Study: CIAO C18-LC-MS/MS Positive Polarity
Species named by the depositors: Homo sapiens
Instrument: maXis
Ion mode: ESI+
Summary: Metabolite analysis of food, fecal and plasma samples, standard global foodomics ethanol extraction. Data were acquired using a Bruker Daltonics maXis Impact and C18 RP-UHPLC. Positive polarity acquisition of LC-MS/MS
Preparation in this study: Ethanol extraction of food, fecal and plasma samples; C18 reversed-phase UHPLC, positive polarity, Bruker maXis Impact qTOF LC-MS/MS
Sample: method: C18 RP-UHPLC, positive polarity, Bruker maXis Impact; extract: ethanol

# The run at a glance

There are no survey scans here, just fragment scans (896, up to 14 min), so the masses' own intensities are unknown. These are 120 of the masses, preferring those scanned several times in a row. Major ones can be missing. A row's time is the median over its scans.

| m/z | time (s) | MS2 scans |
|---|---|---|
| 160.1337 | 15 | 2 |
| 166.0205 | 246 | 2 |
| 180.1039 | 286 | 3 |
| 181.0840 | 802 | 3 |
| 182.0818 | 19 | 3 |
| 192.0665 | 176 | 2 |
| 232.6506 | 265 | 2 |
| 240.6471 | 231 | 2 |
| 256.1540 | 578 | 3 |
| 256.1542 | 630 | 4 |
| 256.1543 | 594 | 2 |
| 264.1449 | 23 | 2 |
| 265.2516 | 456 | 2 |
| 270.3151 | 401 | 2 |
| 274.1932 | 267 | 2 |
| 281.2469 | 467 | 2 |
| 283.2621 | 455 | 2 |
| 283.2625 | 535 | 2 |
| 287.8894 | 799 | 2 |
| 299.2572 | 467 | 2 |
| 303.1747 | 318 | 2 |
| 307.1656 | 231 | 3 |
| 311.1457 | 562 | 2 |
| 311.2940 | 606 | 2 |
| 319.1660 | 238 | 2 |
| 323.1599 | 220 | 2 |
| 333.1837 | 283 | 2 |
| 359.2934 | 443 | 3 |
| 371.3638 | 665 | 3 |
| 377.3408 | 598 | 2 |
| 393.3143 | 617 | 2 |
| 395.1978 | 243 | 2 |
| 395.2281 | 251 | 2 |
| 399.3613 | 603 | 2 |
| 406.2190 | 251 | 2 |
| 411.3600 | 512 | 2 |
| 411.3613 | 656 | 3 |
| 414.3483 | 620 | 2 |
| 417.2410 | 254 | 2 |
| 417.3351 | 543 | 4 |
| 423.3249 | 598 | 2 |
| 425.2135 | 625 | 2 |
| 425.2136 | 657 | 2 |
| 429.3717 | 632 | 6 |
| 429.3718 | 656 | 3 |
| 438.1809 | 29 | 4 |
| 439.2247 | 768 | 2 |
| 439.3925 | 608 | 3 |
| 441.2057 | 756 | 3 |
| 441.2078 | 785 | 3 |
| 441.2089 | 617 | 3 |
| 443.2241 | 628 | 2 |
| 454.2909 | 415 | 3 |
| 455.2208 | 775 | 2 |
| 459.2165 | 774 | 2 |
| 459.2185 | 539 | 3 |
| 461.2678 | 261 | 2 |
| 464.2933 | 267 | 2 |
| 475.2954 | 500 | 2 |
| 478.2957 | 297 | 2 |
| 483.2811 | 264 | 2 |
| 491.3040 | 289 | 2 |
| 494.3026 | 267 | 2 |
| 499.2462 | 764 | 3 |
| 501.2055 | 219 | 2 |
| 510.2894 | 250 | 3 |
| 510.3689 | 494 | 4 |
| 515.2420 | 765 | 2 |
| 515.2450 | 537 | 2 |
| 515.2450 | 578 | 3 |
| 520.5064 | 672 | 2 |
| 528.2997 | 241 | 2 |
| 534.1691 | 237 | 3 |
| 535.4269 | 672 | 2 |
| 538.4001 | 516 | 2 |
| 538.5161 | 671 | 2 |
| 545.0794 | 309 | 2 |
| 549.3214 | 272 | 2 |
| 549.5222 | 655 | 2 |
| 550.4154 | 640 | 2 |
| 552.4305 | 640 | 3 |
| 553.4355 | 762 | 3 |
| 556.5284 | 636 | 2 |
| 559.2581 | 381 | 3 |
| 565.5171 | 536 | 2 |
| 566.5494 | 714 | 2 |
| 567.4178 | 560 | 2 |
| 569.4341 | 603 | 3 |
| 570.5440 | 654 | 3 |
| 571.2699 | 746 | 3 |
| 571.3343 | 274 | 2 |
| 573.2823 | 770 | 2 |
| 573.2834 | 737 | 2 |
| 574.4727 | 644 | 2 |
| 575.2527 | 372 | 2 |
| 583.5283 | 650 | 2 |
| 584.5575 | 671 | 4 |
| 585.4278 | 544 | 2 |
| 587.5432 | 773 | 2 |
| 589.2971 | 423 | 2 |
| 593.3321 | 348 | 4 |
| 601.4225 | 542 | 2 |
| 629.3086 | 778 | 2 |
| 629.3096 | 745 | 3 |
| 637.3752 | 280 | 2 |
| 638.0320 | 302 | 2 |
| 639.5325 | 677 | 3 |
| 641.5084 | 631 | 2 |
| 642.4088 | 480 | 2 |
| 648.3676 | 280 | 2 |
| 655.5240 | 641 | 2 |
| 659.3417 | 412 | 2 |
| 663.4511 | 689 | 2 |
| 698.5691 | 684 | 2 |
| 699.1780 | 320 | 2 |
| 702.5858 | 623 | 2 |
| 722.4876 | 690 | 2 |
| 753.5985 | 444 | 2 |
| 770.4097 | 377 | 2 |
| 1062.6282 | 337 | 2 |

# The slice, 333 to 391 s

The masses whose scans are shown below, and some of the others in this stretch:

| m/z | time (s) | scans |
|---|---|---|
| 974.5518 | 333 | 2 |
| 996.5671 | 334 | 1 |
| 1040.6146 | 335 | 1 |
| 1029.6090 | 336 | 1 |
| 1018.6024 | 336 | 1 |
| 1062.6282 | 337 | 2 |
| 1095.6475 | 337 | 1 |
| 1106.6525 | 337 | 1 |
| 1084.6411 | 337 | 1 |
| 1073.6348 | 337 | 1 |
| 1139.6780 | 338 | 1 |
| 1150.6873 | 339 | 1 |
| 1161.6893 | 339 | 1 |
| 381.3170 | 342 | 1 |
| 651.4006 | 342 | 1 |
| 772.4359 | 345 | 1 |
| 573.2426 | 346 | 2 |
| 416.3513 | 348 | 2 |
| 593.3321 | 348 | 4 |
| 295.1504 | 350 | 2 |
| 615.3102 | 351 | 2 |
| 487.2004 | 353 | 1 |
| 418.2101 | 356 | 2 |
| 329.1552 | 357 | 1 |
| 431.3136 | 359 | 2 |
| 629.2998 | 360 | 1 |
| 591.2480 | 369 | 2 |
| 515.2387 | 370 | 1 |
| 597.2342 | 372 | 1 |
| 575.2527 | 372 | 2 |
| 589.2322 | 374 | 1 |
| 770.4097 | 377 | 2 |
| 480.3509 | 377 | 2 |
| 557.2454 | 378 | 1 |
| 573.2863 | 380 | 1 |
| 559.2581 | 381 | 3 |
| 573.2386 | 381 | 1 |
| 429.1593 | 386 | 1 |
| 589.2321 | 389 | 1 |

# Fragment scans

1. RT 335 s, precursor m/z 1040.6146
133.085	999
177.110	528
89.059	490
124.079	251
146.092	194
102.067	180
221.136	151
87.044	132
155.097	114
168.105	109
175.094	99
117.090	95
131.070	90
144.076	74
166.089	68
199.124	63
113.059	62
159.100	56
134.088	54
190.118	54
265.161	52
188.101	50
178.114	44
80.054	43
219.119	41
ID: Low-mass fragments fit 89.059 C4H9O2+, 87.044 C4H7O2+.

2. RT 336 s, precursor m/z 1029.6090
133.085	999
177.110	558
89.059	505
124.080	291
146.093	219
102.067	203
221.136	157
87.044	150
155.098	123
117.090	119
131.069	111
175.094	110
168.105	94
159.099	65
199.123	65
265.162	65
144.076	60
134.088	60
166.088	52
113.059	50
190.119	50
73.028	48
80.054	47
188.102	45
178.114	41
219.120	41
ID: Low-mass fragments fit 89.059 C4H9O2+, 87.044 C4H7O2+.

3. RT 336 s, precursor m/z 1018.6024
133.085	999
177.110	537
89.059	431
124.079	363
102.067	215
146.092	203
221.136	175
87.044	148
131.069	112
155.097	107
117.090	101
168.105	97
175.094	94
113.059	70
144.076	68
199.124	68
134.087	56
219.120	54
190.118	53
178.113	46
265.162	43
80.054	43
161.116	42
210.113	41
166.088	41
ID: Low-mass fragments fit 146.092 C5H12N3O2+, 144.076 C5H10N3O2+, 89.059 C4H9O2+, 87.044 C4H7O2+.

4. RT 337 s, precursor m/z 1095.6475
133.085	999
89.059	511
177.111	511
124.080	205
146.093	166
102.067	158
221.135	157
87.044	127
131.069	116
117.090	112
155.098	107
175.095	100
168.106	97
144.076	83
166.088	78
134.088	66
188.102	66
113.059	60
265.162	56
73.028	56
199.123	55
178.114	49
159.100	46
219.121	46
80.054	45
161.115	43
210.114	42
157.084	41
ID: Low-mass fragments fit 144.076 C5H10N3O2+, 89.059 C4H9O2+, 87.044 C4H7O2+, 73.028 C3H5O2+.

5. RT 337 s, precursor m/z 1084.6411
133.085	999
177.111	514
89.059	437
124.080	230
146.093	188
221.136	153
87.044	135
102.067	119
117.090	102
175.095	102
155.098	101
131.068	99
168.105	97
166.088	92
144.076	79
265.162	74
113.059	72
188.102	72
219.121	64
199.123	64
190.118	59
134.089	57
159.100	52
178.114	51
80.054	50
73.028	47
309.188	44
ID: Low-mass fragments fit 144.076 C5H10N3O2+, 89.059 C4H9O2+, 87.044 C4H7O2+.

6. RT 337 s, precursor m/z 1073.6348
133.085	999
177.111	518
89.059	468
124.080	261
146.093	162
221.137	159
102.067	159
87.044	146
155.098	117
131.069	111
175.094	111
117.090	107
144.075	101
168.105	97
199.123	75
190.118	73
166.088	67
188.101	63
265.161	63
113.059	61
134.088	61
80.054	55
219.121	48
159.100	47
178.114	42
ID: Low-mass fragments fit 89.059 C4H9O2+, 87.044 C4H7O2+.

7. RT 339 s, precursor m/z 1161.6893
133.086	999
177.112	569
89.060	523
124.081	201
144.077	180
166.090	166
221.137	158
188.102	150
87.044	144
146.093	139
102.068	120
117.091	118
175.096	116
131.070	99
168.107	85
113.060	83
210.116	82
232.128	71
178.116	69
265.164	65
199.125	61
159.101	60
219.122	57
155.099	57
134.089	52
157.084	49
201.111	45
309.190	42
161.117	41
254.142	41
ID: Low-mass fragments fit 113.060 C6H9O2+, 89.060 C4H9O2+, 87.044 C4H7O2+.

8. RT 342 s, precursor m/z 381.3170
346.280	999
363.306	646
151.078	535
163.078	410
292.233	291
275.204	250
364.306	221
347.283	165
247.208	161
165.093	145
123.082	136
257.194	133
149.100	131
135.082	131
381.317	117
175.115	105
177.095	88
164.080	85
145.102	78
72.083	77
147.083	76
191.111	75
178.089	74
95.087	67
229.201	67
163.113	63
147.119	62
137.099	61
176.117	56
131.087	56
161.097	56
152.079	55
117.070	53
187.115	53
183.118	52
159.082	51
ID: Neutral losses: H2O + NH3 to 346.280. Low-mass fragments fit 145.102 C11H13+, 117.070 C9H9+.

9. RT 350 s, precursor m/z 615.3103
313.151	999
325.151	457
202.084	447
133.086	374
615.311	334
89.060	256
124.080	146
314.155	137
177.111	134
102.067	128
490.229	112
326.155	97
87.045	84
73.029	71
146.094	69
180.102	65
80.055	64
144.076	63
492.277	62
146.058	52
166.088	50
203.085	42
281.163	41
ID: [M+Na]+ of C33H44N4O6; best candidate, uncertain: Urobilinogen, CCC1=C(C)C(Cc2[nH]c(Cc3[nH]c(CC4NC(=O)C(C)=C4CC)c(C)c3CCC(=O)O)c(CCC(=O)O)c2C)NC1=O.
Possible structures for C33H44N4O6 [M+Na]+ (probability):
- Urobilinogen, CCC1=C(C)C(Cc2[nH]c(Cc3[nH]c(CC4NC(=O)C(C)=C4CC)c(C)c3CCC(=O)O)c(CCC(=O)O)c2C)NC1=O (0.53)
- CCC1=C(C)C(Cc2[nH]c(Cc3[nH]c(CC4NC(=O)C(CC)=C4C)c(C)c3CCC(=O)O)c(CCC(=O)O)c2C)NC1=O (0.10)
- none of these (0.37)
Fragment ions:
- 73.029 C3H5O2+
- 87.045 C4H7O2+
- 102.067 C3H8N3O+
- 144.076 C5H10N3O2+
- 146.058 C7H9NNaO+
- 146.094 C8H13NNa+
- 180.102 C10H14NO2+
- 202.084 C10H13NNaO2+
- 281.163 C16H22N2NaO+
- 490.229 C26H33N3NaO5+
- 492.277 C30H38NO5+
- 615.311 precursor

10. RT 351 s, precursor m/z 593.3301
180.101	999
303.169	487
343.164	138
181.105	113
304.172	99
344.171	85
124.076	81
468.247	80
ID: Appears at about the same time as scan 9, and the two masses fit one molecule, C33H44N4O6, as [M+Na]+ there and [M+H]+ here. [M+H]+ of C33H44N4O6; best candidate, uncertain: Urobilinogen, CCC1=C(C)C(Cc2[nH]c(Cc3[nH]c(CC4NC(=O)C(C)=C4CC)c(C)c3CCC(=O)O)c(CCC(=O)O)c2C)NC1=O. Likely class: Tetrapyrroles and derivatives.
Possible structures for C33H44N4O6 [M+H]+ (probability):
- Urobilinogen, CCC1=C(C)C(Cc2[nH]c(Cc3[nH]c(CC4NC(=O)C(C)=C4CC)c(C)c3CCC(=O)O)c(CCC(=O)O)c2C)NC1=O (0.69)
- CCC1=C(C)C(Cc2[nH]c(Cc3[nH]c(CC4NC(=O)C(CC)=C4C)c(C)c3CCC(=O)O)c(CCC(=O)O)c2C)NC1=O (0.06)
- none of these (0.25)
Fragment ions:
- 124.076 C7H10NO+
- 180.101 C10H14NO2+
- 303.169 C17H23N2O3+
- 343.164 C19H23N2O4+
- 468.247 C26H34N3O5+

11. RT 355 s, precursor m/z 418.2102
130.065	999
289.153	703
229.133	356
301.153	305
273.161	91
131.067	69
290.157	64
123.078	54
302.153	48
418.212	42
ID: Likely formula C25H27N3O3 ([M+H]+, ion C25H28N3O3+).
Fragment ions:
- 130.065 C9H8N+
- 229.133 C14H17N2O+
- 273.161 C16H21N2O2+
- 289.153 C16H21N2O3+
- 301.153 C17H21N2O3+
- 302.153 C21H20NO+
- 418.212 precursor

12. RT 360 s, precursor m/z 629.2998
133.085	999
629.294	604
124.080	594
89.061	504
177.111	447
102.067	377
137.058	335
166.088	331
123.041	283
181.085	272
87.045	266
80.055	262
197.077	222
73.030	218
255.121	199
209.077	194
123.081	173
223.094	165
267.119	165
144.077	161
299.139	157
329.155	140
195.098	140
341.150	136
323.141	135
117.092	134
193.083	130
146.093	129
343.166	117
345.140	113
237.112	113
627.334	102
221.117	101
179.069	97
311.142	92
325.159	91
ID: Low-mass fragments fit 117.092 C6H13O2+, 89.061 C4H9O2+, 87.045 C4H7O2+.

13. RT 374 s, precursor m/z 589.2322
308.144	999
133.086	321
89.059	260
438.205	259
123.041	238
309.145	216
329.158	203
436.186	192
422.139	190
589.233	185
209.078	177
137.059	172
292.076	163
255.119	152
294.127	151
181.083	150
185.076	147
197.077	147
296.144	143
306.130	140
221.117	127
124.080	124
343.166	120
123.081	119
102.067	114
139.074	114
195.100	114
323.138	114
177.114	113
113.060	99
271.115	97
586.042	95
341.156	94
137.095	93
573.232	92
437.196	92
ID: Low-mass fragments fit 133.086 C6H13O3+, 113.060 C6H9O2+, 89.059 C4H9O2+.

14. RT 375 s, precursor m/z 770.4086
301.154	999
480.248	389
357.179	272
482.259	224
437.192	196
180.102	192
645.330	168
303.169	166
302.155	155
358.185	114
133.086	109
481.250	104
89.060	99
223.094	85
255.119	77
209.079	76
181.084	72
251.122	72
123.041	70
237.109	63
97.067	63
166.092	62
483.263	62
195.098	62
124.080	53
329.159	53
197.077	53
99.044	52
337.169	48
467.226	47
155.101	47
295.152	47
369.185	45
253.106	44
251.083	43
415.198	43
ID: Low-mass fragments fit 133.086 C6H13O3+, 89.060 C4H9O2+.

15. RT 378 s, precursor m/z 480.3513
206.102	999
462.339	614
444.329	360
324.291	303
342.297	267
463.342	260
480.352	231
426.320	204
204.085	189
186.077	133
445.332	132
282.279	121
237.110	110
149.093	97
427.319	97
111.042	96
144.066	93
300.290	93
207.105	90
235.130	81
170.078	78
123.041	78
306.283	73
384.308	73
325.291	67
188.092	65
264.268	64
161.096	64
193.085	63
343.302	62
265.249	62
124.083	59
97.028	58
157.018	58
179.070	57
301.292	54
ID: Tentative composition C24H50NO8+. This scan alone may not settle the call.

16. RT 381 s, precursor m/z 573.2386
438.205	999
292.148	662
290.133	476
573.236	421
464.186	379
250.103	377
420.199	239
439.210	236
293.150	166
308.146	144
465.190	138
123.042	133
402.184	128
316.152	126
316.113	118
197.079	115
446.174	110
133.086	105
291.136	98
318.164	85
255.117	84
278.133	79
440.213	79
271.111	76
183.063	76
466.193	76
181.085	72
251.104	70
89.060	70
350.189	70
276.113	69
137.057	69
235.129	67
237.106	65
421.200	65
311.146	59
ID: Likely formula C33H33FN2O6 ([M+H]+, ion C33H34FN2O6+).
Fragment ions:
- 181.085 C10H13O3+
- 235.129 C9H19N2O5+
- 237.106 C17H14F+
- 250.103 C17H13FN+
- 271.111 C20H15O+
- 278.133 C19H17FN+
- 290.133 C20H17FN+
- 292.148 C20H19FN+
- 308.146 C20H19FNO+
- 318.164 C22H21FN+
- 573.236 precursor

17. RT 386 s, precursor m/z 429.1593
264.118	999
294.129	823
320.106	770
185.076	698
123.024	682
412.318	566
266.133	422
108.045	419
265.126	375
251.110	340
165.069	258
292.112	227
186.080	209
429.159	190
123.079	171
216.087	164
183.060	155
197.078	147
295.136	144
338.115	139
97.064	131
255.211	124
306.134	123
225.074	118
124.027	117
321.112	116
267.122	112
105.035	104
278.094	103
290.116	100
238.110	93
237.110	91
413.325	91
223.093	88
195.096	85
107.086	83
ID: Low-mass fragments fit 108.045 C6H6NO+, 107.086 C8H11+.

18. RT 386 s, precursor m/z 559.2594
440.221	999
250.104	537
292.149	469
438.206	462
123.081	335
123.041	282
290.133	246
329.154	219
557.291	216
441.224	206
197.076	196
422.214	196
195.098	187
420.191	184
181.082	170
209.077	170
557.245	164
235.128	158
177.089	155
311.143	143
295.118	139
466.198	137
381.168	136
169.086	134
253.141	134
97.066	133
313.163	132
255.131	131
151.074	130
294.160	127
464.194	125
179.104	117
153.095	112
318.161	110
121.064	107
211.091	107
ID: Likely formula C33H35FN2O5 ([M+H]+, ion C33H36FN2O5+).
Fragment ions:
- 121.064 C8H9O+
- 153.095 C9H12FN+•
- 169.086 C9H13O3+
- 181.082 C5H13N2O5+
- 195.098 C6H15N2O5+
- 197.076 C14H10F+
- 209.077 C15H10F+
- 211.091 C15H12F+
- 235.128 C9H19N2O5+
- 250.104 C17H13FN+
- 255.131 C16H16FN2+
- 290.133 C20H17FN+
- 292.149 C20H19FN+
- 381.168 C23H25O5+

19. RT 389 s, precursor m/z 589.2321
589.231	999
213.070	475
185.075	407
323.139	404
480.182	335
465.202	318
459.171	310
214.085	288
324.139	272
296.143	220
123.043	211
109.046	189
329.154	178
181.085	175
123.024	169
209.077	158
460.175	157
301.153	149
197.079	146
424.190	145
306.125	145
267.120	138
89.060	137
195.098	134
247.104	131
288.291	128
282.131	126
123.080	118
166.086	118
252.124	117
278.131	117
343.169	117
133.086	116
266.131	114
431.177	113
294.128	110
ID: Low-mass fragments fit 133.086 C6H13O3+, 89.060 C4H9O2+.

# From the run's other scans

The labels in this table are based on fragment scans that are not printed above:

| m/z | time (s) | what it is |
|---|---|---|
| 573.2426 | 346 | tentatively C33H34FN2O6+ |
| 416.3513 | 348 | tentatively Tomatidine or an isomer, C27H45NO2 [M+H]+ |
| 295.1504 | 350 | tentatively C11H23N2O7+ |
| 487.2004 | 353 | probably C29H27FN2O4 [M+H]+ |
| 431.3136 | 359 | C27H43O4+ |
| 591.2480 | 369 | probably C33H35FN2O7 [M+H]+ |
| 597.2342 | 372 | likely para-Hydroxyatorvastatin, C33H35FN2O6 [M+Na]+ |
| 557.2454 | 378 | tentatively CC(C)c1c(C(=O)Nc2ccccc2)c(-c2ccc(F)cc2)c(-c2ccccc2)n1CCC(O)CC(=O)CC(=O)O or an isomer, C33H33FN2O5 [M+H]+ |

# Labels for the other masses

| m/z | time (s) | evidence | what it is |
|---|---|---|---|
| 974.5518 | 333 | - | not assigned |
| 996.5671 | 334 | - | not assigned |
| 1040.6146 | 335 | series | likely an ethoxylated polymer, in a series 44.026 Da apart in neutral mass |
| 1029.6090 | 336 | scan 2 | not assigned |
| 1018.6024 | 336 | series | likely an ethoxylated polymer, in a series 44.026 Da apart in neutral mass |
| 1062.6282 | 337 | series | likely an ethoxylated polymer, in a series 44.026 Da apart in neutral mass |
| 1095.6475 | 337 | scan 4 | not assigned |
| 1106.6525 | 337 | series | likely an ethoxylated polymer, in a series 44.026 Da apart in neutral mass |
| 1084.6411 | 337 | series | likely an ethoxylated polymer, in a series 44.026 Da apart in neutral mass |
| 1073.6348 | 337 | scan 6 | not assigned |
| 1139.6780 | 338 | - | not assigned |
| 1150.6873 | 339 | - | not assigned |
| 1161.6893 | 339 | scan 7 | not assigned |
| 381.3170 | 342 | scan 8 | not assigned |
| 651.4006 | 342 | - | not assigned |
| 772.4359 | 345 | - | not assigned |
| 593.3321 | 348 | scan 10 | tentatively Urobilinogen, C33H44N4O6 [M+H]+ |
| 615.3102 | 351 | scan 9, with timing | probably [M+Na]+ of the molecule that gives 593.3321 (tentatively Urobilinogen) |
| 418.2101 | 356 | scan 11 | probably C25H27N3O3 [M+H]+ |
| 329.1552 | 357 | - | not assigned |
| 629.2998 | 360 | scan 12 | not assigned |
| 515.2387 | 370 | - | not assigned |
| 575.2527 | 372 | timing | probably [M+H]+ of the molecule that gives 597.2342 (likely para-Hydroxyatorvastatin) |
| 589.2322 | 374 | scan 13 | not assigned |
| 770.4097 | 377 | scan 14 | not assigned |
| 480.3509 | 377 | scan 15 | tentatively C24H50NO8+ |
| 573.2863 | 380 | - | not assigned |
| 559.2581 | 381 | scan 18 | probably C33H35FN2O5 [M+H]+ |
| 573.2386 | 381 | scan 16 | probably C33H33FN2O6 [M+H]+ |
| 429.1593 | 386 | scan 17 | not assigned |
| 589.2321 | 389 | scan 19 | not assigned |

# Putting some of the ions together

- At 348 s, 2 masses probably come from one molecule, tentatively Urobilinogen (C33H44N4O6): 593.3321 [M+H]+ and 615.3102 [M+Na]+.
- At 372 s, 2 masses probably come from one molecule, likely para-Hydroxyatorvastatin (C33H35FN2O6): 597.2342 [M+Na]+ and 575.2527 [M+H]+.